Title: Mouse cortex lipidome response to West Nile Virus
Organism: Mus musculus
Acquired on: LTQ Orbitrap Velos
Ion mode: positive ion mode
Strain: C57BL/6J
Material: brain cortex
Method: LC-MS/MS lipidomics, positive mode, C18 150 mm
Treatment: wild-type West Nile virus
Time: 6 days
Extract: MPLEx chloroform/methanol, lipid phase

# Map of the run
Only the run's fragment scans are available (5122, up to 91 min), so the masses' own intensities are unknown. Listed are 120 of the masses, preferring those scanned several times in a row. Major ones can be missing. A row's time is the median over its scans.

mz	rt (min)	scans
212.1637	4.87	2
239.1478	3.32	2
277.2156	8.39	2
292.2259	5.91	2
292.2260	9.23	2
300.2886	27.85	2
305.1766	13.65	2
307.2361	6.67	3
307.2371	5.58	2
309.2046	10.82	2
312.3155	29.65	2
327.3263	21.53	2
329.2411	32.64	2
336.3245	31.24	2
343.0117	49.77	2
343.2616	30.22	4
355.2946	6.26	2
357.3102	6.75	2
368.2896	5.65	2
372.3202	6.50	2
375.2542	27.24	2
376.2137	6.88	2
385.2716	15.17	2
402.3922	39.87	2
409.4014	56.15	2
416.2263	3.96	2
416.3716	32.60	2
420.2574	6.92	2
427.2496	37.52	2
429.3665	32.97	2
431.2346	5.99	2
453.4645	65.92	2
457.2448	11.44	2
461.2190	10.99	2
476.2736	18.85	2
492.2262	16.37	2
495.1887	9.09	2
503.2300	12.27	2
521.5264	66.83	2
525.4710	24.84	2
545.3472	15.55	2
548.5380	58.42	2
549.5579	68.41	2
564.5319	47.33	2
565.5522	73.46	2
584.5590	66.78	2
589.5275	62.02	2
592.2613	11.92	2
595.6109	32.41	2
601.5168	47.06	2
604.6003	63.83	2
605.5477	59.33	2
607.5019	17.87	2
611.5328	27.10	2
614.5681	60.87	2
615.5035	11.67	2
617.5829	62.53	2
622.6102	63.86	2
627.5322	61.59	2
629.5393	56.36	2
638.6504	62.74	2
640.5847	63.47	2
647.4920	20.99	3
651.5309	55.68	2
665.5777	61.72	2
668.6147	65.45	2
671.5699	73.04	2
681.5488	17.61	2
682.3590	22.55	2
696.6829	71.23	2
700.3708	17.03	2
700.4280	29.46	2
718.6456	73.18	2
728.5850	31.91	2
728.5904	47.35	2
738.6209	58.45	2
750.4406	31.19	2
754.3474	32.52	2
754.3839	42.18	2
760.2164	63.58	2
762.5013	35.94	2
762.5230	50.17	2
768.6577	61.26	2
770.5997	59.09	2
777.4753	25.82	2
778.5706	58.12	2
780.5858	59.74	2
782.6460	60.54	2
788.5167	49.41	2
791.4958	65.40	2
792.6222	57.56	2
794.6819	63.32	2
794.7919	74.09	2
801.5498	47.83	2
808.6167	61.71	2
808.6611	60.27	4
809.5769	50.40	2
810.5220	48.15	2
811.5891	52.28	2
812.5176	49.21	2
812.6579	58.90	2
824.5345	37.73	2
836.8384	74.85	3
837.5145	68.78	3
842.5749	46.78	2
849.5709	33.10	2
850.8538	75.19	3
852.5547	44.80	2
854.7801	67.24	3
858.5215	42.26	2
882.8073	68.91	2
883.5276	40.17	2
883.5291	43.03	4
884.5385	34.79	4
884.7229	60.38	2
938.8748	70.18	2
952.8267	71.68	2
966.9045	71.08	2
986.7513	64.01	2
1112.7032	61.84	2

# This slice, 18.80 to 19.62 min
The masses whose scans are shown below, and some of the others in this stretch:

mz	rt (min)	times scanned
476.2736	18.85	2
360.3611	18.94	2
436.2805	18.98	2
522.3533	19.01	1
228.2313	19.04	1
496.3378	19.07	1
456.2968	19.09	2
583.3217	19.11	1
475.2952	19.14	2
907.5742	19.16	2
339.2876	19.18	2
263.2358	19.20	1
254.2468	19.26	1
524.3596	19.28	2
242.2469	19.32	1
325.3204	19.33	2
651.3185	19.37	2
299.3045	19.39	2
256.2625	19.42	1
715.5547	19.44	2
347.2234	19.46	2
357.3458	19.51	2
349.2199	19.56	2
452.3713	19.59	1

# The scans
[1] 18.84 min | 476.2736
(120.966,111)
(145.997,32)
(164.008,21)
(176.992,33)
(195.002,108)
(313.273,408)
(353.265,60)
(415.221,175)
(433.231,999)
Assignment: Fragments: 433.231 C19H39NaO7P+, 313.273 C19H37O3+. C21H44NO7P, seen as [M+Na]+: LPE 16:0. (lysophosphatidylethanolamine)

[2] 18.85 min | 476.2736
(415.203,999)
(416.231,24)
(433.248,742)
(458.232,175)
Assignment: The ion is C21H44NNaO7P+. A better scan would help confirm this. Some main peaks are unassigned, so the spectrum may be mixed.

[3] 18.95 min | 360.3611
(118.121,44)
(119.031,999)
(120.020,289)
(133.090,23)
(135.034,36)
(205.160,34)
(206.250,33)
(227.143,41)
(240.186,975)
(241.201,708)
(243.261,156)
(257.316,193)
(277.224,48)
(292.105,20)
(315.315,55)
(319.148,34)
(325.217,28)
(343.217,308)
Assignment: Best ion formula, uncertain: C25H46N+.

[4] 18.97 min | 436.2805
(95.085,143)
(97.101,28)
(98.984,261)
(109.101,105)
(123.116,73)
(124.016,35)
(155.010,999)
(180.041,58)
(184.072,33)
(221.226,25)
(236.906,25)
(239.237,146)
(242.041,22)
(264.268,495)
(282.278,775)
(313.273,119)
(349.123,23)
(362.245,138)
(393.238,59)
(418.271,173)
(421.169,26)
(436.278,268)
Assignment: Assigned product ions: 282.278 C18H36NO+, 264.268 C18H34N+, 155.010 C3H8O5P+, 98.984 H4O4P+. A weak lead: LPE O-16:2, C21H42NO6P, [M+H]+. (p = 0.68)

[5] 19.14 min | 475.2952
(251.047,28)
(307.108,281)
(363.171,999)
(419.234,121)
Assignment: Assigned product ions: 419.234 C24H36O4P+, 363.171 C20H28O4P+, 307.108 C16H20O4P+. Tentatively bis(2,4-ditert-butylphenyl) hydrogen phosphate, CC(C)(C)c1ccc(OP(=O)(O)Oc2ccc(C(C)(C)C)cc2C(C)(C)C)c(C(C)(C)C)c1 (C28H43O4P, [M+H]+). (p = 0.59). Class: Organic phosphoric acids and derivatives.
Chance of each structure for C28H43O4P [M+H]+: bis(2,4-ditert-butylphenyl) hydrogen phosphate, CC(C)(C)c1ccc(OP(=O)(O)Oc2ccc(C(C)(C)C)cc2C(C)(C)C)c(C(C)(C)C)c1 59%; not listed 41%

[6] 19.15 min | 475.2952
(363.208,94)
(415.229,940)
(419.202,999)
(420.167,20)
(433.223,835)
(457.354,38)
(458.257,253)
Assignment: The ion is C28H44O4P+. A better scan would help confirm this. Some main peaks are unassigned, so the spectrum may be mixed.

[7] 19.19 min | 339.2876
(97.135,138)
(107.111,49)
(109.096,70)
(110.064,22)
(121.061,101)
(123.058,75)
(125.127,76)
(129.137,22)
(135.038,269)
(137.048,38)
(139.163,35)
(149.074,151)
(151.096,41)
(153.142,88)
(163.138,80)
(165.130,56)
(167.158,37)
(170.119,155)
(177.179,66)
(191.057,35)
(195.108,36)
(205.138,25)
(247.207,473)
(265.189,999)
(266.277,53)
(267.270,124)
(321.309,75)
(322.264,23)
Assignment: The ion is C21H39O3+. A better scan would help confirm this. Some main peaks are unassigned, so the spectrum may be mixed.

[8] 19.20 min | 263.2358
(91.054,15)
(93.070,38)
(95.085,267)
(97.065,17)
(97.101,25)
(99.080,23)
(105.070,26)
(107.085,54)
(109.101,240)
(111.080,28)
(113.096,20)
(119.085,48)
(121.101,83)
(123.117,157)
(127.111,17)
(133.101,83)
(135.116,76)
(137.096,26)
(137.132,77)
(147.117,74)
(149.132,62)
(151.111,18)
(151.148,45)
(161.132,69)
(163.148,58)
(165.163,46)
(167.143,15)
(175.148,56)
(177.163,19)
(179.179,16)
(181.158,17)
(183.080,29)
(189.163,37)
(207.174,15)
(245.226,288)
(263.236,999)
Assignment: Assigned ions: 245.226 C18H29+, 133.101 C10H13+, 123.117 C9H15+, 121.101 C9H13+, 109.101 C8H13+, 95.085 C7H11+. The ion is C18H31O+. (p = 1.00) Class: Fatty Acyls.

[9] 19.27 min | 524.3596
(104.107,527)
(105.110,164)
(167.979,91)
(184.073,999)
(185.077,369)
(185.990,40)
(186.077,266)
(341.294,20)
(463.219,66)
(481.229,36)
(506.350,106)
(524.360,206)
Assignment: Best ion formula, uncertain: C26H53NO7P+. The selected precursor is its M+2 isotope peak. (p = 0.82)

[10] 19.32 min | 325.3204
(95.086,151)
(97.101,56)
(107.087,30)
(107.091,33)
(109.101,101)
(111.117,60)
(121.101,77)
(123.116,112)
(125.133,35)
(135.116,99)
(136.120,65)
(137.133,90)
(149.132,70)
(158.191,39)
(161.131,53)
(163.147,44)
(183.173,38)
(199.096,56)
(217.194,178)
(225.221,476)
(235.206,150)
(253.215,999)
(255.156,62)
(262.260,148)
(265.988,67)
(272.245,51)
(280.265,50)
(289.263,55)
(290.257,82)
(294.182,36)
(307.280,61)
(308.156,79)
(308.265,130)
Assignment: Best ion formula, uncertain: C20H41N2O+. A better scan would help confirm this.

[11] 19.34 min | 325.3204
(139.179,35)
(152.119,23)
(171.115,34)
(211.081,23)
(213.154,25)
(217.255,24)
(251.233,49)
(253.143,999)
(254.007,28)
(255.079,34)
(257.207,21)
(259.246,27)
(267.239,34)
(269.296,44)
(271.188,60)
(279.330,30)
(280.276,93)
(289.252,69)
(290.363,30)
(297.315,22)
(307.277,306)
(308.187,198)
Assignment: Best ion formula, uncertain: C20H41N2O+. A better scan would help confirm this. Some main peaks are unassigned, so the spectrum may be mixed.

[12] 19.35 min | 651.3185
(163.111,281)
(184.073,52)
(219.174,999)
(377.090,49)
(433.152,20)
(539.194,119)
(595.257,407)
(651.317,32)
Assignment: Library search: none. Candidate ion formulas, none certain: C30H51O15+, score 0.86. If right, neutral C30H50O15, [M+H]+. If C30H51O15+: assigned ions: 595.257 C26H43O15+, 219.174 C15H23O+, 163.111 C11H15O+. Neutral losses: C4H8 to 595.257.

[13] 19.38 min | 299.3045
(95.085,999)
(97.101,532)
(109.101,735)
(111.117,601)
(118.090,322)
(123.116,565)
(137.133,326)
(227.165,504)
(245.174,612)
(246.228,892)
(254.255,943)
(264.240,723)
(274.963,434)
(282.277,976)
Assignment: Peaks explained: 282.277 C18H36NO+, 109.101 C8H13+, 95.085 C7H11+. C18H39N2O+; most likely C18H38N2O as [M+H]+. No structure assigned. (p = 0.74).
Chance of each structure for C18H38N2O [M+H]+: octadecanehydrazide, CCCCCCCCCCCCCCCCCC(=O)NN 6%; N-[3-(dimethylamino)propyl]tridecanamide, CCCCCCCCCCCCC(=O)NCCCN(C)C 4%; N-(4-aminobutyl)tetradecanamide, CCCCCCCCCCCCCC(=O)NCCCCN 4%; CCCCCCCCCCCCC(=O)NCCCCCN (in silico) 3%; not listed 83%

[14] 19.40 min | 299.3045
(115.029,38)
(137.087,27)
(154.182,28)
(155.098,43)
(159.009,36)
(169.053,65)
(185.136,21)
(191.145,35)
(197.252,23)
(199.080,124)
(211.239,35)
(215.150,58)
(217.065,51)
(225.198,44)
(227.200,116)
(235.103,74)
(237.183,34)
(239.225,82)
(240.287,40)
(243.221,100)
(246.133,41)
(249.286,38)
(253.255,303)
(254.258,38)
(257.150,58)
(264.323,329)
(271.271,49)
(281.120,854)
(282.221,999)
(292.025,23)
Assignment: Best ion formula, uncertain: C18H39N2O+. A better scan would help confirm this. Some main peaks are unassigned, so the spectrum may be mixed.

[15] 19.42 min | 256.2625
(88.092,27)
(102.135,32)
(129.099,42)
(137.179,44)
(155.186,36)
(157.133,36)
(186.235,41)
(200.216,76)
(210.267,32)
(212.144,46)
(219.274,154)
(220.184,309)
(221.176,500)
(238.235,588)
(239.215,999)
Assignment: Best ion formula, uncertain: C16H34NO+. A better scan would help confirm this. Some main peaks are unassigned, so the spectrum may be mixed.

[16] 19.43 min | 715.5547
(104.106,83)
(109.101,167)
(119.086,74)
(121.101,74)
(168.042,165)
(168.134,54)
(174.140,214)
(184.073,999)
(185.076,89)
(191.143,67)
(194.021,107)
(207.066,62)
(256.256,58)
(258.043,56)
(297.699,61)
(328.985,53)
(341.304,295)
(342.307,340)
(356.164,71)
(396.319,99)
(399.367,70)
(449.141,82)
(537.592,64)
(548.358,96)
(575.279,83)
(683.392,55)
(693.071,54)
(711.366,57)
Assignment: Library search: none. No formula scored well. Low-mass fragments fit 121.101 C9H13+, 119.086 C9H11+, 109.101 C8H13+, 104.106 C5H14NO+.

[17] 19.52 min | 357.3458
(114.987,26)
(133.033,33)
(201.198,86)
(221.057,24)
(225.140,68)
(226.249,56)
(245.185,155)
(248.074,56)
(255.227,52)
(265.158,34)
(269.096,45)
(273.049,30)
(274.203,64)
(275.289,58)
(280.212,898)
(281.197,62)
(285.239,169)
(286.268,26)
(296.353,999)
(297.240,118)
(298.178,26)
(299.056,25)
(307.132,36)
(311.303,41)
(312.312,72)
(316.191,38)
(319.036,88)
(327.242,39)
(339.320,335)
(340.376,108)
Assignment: Best ion formula, uncertain: C21H45N2O2+. A better scan would help confirm this. Some main peaks are unassigned, so the spectrum may be mixed.

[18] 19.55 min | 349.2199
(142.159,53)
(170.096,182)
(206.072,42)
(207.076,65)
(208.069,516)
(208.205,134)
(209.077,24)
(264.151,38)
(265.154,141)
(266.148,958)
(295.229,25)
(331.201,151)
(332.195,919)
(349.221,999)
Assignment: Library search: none. Candidate ion formulas, none certain: C16H30N4NaO3+, score 0.11. Neutral losses: NH3 to 332.195. Low-mass fragments fit 142.159 C9H20N+.

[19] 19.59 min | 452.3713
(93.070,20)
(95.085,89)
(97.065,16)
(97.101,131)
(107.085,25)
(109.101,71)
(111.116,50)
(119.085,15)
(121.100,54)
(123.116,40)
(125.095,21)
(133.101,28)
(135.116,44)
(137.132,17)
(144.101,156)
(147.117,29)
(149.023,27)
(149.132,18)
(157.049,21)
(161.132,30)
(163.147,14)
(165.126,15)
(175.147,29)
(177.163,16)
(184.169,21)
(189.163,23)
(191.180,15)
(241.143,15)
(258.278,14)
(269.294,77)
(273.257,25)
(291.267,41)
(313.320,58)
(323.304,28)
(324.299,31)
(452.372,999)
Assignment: Assigned ions: 144.101 C7H14NO2+, 109.101 C8H13+, 97.101 C7H13+, 95.085 C7H11+. The ion is C27H50NO4+. (p = 0.99) Class: Fatty Acyls.

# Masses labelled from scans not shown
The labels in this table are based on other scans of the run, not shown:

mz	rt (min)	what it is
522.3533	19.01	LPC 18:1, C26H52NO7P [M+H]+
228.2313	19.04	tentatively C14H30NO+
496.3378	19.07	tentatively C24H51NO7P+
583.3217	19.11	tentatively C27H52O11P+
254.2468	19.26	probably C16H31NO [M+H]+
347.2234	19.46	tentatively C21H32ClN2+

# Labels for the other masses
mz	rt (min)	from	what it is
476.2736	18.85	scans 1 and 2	putatively LPE 16:0, C21H44NO7P [M+Na]+
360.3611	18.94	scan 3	tentatively C25H46N+
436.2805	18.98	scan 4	tentatively LPE O-16:2, C21H42NO6P [M+H]+
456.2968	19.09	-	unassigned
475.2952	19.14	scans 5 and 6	tentatively bis(2,4-ditert-butylphenyl) hydrogen phosphate, C28H43O4P [M+H]+, usually a lab contaminant
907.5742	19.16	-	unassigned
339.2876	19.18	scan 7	probably C21H39O3+ (the spectrum may be mixed)
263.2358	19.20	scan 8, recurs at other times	C18H31O+ (perhaps background, or a peak's tail)
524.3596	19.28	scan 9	perhaps an isotope peak of C26H53NO7P+
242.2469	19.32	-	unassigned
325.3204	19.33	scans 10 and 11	tentatively C20H41N2O+
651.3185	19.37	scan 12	unassigned
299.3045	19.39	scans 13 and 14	probably C18H38N2O [M+H]+
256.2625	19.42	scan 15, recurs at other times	tentatively C16H34NO+ (the spectrum may be mixed) (perhaps background, or a peak's tail)
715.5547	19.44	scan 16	unassigned
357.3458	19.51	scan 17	tentatively C21H45N2O2+ (the spectrum may be mixed)
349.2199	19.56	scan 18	unassigned
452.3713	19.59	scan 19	C27H50NO4+